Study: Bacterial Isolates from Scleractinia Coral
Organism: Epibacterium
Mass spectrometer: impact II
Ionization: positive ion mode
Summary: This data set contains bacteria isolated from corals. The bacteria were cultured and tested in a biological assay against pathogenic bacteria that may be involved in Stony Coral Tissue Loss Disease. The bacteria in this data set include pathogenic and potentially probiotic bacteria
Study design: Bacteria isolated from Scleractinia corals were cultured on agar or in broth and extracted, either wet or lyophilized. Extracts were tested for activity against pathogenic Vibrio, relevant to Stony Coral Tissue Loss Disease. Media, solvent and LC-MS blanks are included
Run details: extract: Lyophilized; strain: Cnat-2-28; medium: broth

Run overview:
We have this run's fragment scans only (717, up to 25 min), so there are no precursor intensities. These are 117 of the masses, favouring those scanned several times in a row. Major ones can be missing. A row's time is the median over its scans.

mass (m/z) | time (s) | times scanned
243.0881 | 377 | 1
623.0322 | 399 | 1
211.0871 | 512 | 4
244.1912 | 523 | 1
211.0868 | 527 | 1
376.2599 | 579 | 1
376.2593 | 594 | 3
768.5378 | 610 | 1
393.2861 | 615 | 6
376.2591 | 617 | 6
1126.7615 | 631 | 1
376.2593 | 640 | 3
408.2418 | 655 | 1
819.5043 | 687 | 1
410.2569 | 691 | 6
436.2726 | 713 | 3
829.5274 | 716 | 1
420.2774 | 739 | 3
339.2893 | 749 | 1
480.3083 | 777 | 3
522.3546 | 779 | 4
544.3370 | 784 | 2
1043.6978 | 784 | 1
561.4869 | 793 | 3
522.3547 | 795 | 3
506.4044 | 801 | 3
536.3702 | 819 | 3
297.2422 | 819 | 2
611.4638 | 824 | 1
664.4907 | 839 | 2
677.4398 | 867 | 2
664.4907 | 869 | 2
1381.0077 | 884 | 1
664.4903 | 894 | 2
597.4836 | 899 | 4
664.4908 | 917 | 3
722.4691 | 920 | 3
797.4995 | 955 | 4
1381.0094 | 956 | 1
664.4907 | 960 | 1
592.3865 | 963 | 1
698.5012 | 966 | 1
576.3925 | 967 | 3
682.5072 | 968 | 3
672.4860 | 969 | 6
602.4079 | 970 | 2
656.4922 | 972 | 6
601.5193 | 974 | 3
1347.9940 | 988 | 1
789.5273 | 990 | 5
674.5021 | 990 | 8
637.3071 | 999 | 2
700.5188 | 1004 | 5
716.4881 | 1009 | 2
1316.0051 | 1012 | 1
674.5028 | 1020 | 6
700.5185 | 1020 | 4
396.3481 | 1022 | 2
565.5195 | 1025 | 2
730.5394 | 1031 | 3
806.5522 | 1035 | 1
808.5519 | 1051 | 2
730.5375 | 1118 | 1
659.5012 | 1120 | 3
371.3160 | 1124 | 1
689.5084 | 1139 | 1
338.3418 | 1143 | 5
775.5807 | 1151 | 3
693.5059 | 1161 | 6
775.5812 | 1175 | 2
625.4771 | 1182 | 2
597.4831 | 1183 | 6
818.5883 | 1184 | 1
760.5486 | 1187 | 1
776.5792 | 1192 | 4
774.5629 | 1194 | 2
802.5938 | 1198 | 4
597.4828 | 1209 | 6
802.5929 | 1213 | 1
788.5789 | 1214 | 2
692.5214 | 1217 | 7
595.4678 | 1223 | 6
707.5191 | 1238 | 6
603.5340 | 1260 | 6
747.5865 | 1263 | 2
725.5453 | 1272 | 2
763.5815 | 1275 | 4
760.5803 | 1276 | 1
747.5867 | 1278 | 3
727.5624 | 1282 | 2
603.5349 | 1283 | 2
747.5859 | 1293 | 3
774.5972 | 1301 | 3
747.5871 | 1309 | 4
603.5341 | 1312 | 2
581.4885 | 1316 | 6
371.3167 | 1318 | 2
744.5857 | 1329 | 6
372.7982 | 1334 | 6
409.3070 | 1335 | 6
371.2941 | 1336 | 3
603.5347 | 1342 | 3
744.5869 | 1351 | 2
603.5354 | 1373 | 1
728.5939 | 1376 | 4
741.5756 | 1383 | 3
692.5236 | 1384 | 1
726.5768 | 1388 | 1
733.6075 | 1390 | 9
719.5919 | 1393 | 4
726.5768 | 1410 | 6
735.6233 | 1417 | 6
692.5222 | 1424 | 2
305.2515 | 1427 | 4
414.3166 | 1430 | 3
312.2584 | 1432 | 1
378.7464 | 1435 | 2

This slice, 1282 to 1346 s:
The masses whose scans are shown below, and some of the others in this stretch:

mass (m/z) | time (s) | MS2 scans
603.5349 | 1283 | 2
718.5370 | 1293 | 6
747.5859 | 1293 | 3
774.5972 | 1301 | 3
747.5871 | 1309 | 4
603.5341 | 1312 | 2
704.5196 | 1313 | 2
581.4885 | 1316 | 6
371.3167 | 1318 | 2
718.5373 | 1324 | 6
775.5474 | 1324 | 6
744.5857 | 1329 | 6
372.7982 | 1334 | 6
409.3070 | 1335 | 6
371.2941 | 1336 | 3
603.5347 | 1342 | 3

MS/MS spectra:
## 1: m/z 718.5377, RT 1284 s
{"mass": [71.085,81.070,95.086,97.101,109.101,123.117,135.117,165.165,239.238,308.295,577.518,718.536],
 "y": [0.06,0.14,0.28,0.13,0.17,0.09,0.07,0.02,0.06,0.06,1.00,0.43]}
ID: Fragments are those of a phosphatidylethanolamine. Mass fits PE 34:1, C39H76NO8P, as [M+H]+. Only the total of carbons and double bonds is known.
Peak assignments: 71.085 = C5H11+; 81.070 = C6H9+; 95.086 = C7H11+; 97.101 = C7H13+; 109.101 = C8H13+; 123.117 = C9H15+; 135.117 = C10H15+; 239.238 = C16H31O+; 308.295 = C20H38NO+; 577.518 = C37H69O4+; 718.536 = C39H77NO8P+ (precursor)

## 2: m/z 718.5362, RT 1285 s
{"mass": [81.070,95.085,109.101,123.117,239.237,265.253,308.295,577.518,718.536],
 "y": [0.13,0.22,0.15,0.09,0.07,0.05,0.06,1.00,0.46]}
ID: Fragments are those of a phosphatidylethanolamine. Mass fits PE 34:1, C39H76NO8P, as [M+H]+.
Peak assignments: 81.070 = C6H9+; 95.085 = C7H11+; 109.101 = C8H13+; 123.117 = C9H15+; 239.237 = C16H31O+; 265.253 = C18H33O+; 308.295 = C20H38NO+; 577.518 = C37H69O4+; 718.536 = C39H77NO8P+ (precursor)

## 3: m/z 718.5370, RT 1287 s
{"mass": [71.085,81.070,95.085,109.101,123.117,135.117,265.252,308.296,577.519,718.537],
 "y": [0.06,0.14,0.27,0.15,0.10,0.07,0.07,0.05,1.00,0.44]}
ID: Level 3: PE 34:1 | C39H76NO8P | [M+H]+. Only the total of carbons and double bonds is known.
Peak assignments: 71.085 = C5H11+; 81.070 = C6H9+; 95.085 = C7H11+; 109.101 = C8H13+; 123.117 = C9H15+; 135.117 = C10H15+; 265.252 = C18H33O+; 308.296 = C20H38NO+; 577.519 = C37H69O4+; 718.537 = C39H77NO8P+ (precursor)

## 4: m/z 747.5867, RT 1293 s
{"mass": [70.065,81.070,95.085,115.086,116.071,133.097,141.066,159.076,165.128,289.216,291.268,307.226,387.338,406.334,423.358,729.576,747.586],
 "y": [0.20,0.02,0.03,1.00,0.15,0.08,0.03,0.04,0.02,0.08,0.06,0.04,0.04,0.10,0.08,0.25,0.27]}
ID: Ion formula probably C44H79N2O7+.
Peak assignments: 70.065 = C4H8N+; 115.086 = C5H11N2O+; 116.071 = C5H10NO2+; 133.097 = C5H13N2O2+; 289.216 = C19H29O2+; 291.268 = C20H35O+; 387.338 = C25H43N2O+; 423.358 = C25H47N2O3+; 729.576 = C44H77N2O6+; 747.586 = C44H79N2O7+ (precursor)

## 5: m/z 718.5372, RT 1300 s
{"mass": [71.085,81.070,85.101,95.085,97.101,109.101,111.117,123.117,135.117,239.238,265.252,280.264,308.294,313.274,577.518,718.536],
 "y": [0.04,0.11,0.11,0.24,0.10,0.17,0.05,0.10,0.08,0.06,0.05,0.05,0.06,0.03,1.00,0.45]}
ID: Lipid: PE 34:1 (C39H76NO8P, [M+H]+).
Peak assignments: 81.070 = C6H9+; 85.101 = C6H13+; 95.085 = C7H11+; 97.101 = C7H13+; 109.101 = C8H13+; 111.117 = C8H15+; 123.117 = C9H15+; 135.117 = C10H15+; 239.238 = C16H31O+; 265.252 = C18H33O+; 280.264 = C18H34NO+; 308.294 = C20H38NO+; 577.518 = C37H69O4+; 718.536 = C39H77NO8P+ (precursor)

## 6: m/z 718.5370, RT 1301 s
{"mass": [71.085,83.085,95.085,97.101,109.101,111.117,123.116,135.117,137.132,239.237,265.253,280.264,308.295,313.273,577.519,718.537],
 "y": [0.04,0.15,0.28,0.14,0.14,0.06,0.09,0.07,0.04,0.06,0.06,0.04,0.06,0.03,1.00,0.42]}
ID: PE 34:1, C39H76NO8P, [M+H]+; phosphatidylethanolamine by its class-specific fragments.
Peak assignments: 71.085 = C5H11+; 83.085 = C6H11+; 95.085 = C7H11+; 97.101 = C7H13+; 109.101 = C8H13+; 111.117 = C8H15+; 123.116 = C9H15+; 135.117 = C10H15+; 137.132 = C10H17+; 239.237 = C16H31O+; 265.253 = C18H33O+; 280.264 = C18H34NO+; 308.295 = C20H38NO+; 577.519 = C37H69O4+; 718.537 = C39H77NO8P+ (precursor)

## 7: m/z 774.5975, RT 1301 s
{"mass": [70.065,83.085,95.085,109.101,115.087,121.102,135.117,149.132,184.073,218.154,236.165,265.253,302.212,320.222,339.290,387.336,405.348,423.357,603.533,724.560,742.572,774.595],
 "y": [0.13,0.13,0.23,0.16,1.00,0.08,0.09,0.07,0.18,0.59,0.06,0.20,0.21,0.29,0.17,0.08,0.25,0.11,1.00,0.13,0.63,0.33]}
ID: Losses from the precursor: CH4O to 742.572. Fragments with one fitting formula: 149.132 C11H17+, 135.117 C10H15+, 121.102 C9H13+, 115.087 C5H11N2O+, 109.101 C8H13+, 95.085 C7H11+, 83.085 C6H11+, 70.065 C4H8N+.

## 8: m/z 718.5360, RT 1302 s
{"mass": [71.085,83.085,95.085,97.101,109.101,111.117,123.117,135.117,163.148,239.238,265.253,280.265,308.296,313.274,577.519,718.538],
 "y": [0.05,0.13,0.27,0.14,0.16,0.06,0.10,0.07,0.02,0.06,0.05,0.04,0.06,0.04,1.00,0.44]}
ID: phosphatidylethanolamine; PE 34:1; C39H76NO8P; [M+H]+. Only the total of carbons and double bonds is known.
Peak assignments: 71.085 = C5H11+; 83.085 = C6H11+; 95.085 = C7H11+; 97.101 = C7H13+; 109.101 = C8H13+; 111.117 = C8H15+; 123.117 = C9H15+; 135.117 = C10H15+; 239.238 = C16H31O+; 265.253 = C18H33O+; 308.296 = C20H38NO+; 577.519 = C37H69O4+; 718.538 = C39H77NO8P+ (precursor)

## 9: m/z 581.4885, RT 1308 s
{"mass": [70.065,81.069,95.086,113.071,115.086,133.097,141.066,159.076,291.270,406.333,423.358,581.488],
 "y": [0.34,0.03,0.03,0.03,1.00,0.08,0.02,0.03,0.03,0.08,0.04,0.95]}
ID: Ion C34H65N2O5+, likely [M+H]+ of C34H64N2O5; structure open. Class: Carboxylic acids and derivatives.
Possible structures for C34H64N2O5 [M+H]+ (probability): CCCCCC=CCCCCCCCC(=O)OC(CCCCCC)CCCCCCC(=O)NC(CCCN)C(=O)O: 0.07; CCCCCCCCCC=CC(CCCCCCC(=O)NC(CCCN)C(=O)O)OC(=O)CCCCCCCCC: 0.05; CCCCCCC=CCCCCCCCC(=O)OC(CCCCCC)CCCCCC(=O)NC(CCCN)C(=O)O: 0.03; CCCCC=CCCCCCCCC(=O)OC(CCCCCCC)CCCCCCC(=O)NC(CCCN)C(=O)O: 0.03; not listed: 0.82
Peak assignments: 70.065 = C4H8N+; 115.086 = C5H11N2O+; 133.097 = C5H13N2O2+; 406.333 = C25H44NO3+; 581.488 = C34H65N2O5+ (precursor)

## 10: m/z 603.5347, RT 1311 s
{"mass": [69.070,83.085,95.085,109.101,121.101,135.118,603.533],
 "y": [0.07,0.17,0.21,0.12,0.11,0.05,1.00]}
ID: Ion formula C39H71O4+; adduct and structure open.
Peak assignments: 69.070 = C5H9+; 83.085 = C6H11+; 95.085 = C7H11+; 109.101 = C8H13+; 121.101 = C9H13+; 135.118 = C10H15+; 603.533 = C39H71O4+ (precursor)

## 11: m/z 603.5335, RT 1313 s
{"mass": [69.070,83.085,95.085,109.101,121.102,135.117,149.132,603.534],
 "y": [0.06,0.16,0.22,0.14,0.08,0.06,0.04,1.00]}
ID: Ion formula C39H71O4+; adduct and structure open. Class: Glycerolipids.
Peak assignments: 69.070 = C5H9+; 83.085 = C6H11+; 95.085 = C7H11+; 109.101 = C8H13+; 121.102 = C9H13+; 135.117 = C10H15+; 149.132 = C11H17+; 603.534 = C39H71O4+ (precursor)

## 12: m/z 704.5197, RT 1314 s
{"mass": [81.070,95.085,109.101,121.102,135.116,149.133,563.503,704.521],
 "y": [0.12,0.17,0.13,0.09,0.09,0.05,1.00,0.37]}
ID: [M+H]+ of PE 33:1, C38H74NO8P (rule-based lipid annotation).
Peak assignments: 81.070 = C6H9+; 95.085 = C7H11+; 109.101 = C8H13+; 121.102 = C9H13+; 135.116 = C10H15+; 149.133 = C11H17+; 563.503 = C36H67O4+; 704.521 = C38H75NO8P+ (precursor)

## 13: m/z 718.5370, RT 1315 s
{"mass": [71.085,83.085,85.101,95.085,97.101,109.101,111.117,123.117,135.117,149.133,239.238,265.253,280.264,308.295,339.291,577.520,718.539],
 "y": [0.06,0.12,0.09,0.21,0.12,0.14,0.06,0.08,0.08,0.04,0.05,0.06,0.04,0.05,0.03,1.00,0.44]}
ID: phosphatidylethanolamine; PE 34:1; C39H76NO8P; [M+H]+.
Peak assignments: 71.085 = C5H11+; 83.085 = C6H11+; 85.101 = C6H13+; 95.085 = C7H11+; 97.101 = C7H13+; 109.101 = C8H13+; 111.117 = C8H15+; 123.117 = C9H15+; 135.117 = C10H15+; 239.238 = C16H31O+; 265.253 = C18H33O+; 280.264 = C18H34NO+; 308.295 = C20H38NO+; 577.520 = C37H69O4+; 718.539 = C39H77NO8P+ (precursor)

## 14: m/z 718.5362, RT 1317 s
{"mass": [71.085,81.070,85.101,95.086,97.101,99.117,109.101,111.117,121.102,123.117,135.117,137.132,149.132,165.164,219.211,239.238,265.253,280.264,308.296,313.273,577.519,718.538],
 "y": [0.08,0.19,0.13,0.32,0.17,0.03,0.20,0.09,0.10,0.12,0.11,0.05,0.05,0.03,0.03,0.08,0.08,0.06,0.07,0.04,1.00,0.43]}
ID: Level 3: PE 34:1 | C39H76NO8P | [M+H]+. Sum composition; the individual chains are not resolved.
Peak assignments: 71.085 = C5H11+; 81.070 = C6H9+; 85.101 = C6H13+; 95.086 = C7H11+; 97.101 = C7H13+; 109.101 = C8H13+; 111.117 = C8H15+; 121.102 = C9H13+; 123.117 = C9H15+; 135.117 = C10H15+; 137.132 = C10H17+; 149.132 = C11H17+; 239.238 = C16H31O+; 265.253 = C18H33O+; 280.264 = C18H34NO+; 308.296 = C20H38NO+; 313.273 = C19H37O3+; 577.519 = C37H69O4+; 718.538 = C39H77NO8P+ (precursor)

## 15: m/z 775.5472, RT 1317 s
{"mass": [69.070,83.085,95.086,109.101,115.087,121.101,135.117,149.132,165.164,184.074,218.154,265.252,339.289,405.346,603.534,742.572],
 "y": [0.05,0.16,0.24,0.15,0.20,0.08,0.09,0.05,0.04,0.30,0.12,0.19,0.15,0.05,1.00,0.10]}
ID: Ion formula probably C42H80O10P+.
Peak assignments: 69.070 = C5H9+; 83.085 = C6H11+; 95.086 = C7H11+; 109.101 = C8H13+; 121.101 = C9H13+; 135.117 = C10H15+; 149.132 = C11H17+; 265.252 = C18H33O+; 339.289 = C21H39O3+; 603.534 = C39H71O4+

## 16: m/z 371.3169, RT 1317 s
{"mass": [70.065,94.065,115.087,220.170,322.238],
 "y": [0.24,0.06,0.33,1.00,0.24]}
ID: Fragments with one fitting formula: 115.087 C5H11N2O+, 94.065 C6H8N+, 70.065 C4H8N+. Possible markers: 70.065 (proline immonium).

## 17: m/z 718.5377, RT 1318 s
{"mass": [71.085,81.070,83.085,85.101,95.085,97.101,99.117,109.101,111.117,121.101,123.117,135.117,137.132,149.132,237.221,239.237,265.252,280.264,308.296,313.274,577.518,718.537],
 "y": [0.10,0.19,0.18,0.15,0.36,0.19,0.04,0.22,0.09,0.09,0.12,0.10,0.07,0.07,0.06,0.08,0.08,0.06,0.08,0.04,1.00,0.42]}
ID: phosphatidylethanolamine; PE 34:1; C39H76NO8P; [M+H]+.
Peak assignments: 71.085 = C5H11+; 81.070 = C6H9+; 83.085 = C6H11+; 85.101 = C6H13+; 95.085 = C7H11+; 97.101 = C7H13+; 109.101 = C8H13+; 111.117 = C8H15+; 121.101 = C9H13+; 123.117 = C9H15+; 135.117 = C10H15+; 137.132 = C10H17+; 149.132 = C11H17+; 237.221 = C16H29O+; 239.237 = C16H31O+; 265.252 = C18H33O+; 280.264 = C18H34NO+; 308.296 = C20H38NO+; 577.518 = C37H69O4+; 718.537 = C39H77NO8P+ (precursor)

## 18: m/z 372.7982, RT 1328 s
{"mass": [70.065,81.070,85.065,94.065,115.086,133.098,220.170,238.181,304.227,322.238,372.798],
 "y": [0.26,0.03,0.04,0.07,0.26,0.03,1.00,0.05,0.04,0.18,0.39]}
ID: Fragments with one fitting formula: 115.086 C5H11N2O+, 94.065 C6H8N+, 70.065 C4H8N+. Possible markers: 70.065 (proline immonium).

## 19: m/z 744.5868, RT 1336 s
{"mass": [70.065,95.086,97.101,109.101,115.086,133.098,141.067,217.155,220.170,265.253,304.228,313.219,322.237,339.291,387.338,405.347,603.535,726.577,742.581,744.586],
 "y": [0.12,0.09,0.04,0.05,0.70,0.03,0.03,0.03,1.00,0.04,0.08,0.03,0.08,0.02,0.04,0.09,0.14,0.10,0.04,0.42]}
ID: Fragments with one fitting formula: 115.086 C5H11N2O+, 95.086 C7H11+, 70.065 C4H8N+.

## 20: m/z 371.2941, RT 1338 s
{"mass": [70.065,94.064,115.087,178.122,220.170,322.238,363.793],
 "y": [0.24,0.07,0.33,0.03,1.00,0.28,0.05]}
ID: Fragments with one fitting formula: 115.087 C5H11N2O+, 70.065 C4H8N+. Possible markers: 70.065 (proline immonium).

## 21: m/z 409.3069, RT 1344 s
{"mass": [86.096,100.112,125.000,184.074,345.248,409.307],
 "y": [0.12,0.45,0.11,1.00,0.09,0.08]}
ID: Fragments with one fitting formula: 100.112 C6H14N+, 86.096 C5H12N+.

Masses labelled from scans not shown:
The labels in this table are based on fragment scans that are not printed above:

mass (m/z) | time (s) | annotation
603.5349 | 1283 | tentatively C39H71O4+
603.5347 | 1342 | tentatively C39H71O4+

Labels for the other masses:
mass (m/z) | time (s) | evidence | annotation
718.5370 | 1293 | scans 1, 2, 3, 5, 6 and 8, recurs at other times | PE 34:1, C39H76NO8P [M+H]+ (perhaps background, or a peak's tail)
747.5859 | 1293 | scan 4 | tentatively C44H79N2O7+
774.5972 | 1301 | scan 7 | not assigned
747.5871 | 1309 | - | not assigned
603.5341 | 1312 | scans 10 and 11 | C39H71O4+
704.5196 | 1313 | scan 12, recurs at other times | PE 33:1, C38H74NO8P [M+H]+ (perhaps background, or a peak's tail)
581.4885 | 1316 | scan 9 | probably C34H64N2O5 [M+H]+
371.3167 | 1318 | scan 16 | not assigned
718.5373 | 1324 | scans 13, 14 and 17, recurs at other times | PE 34:1, C39H76NO8P [M+H]+ (perhaps background, or a peak's tail)
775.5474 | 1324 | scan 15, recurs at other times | tentatively C42H80O10P+ (perhaps background, or a peak's tail)
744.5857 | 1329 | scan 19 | not assigned
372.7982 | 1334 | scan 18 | not assigned
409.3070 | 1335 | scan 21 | not assigned
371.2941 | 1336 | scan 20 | not assigned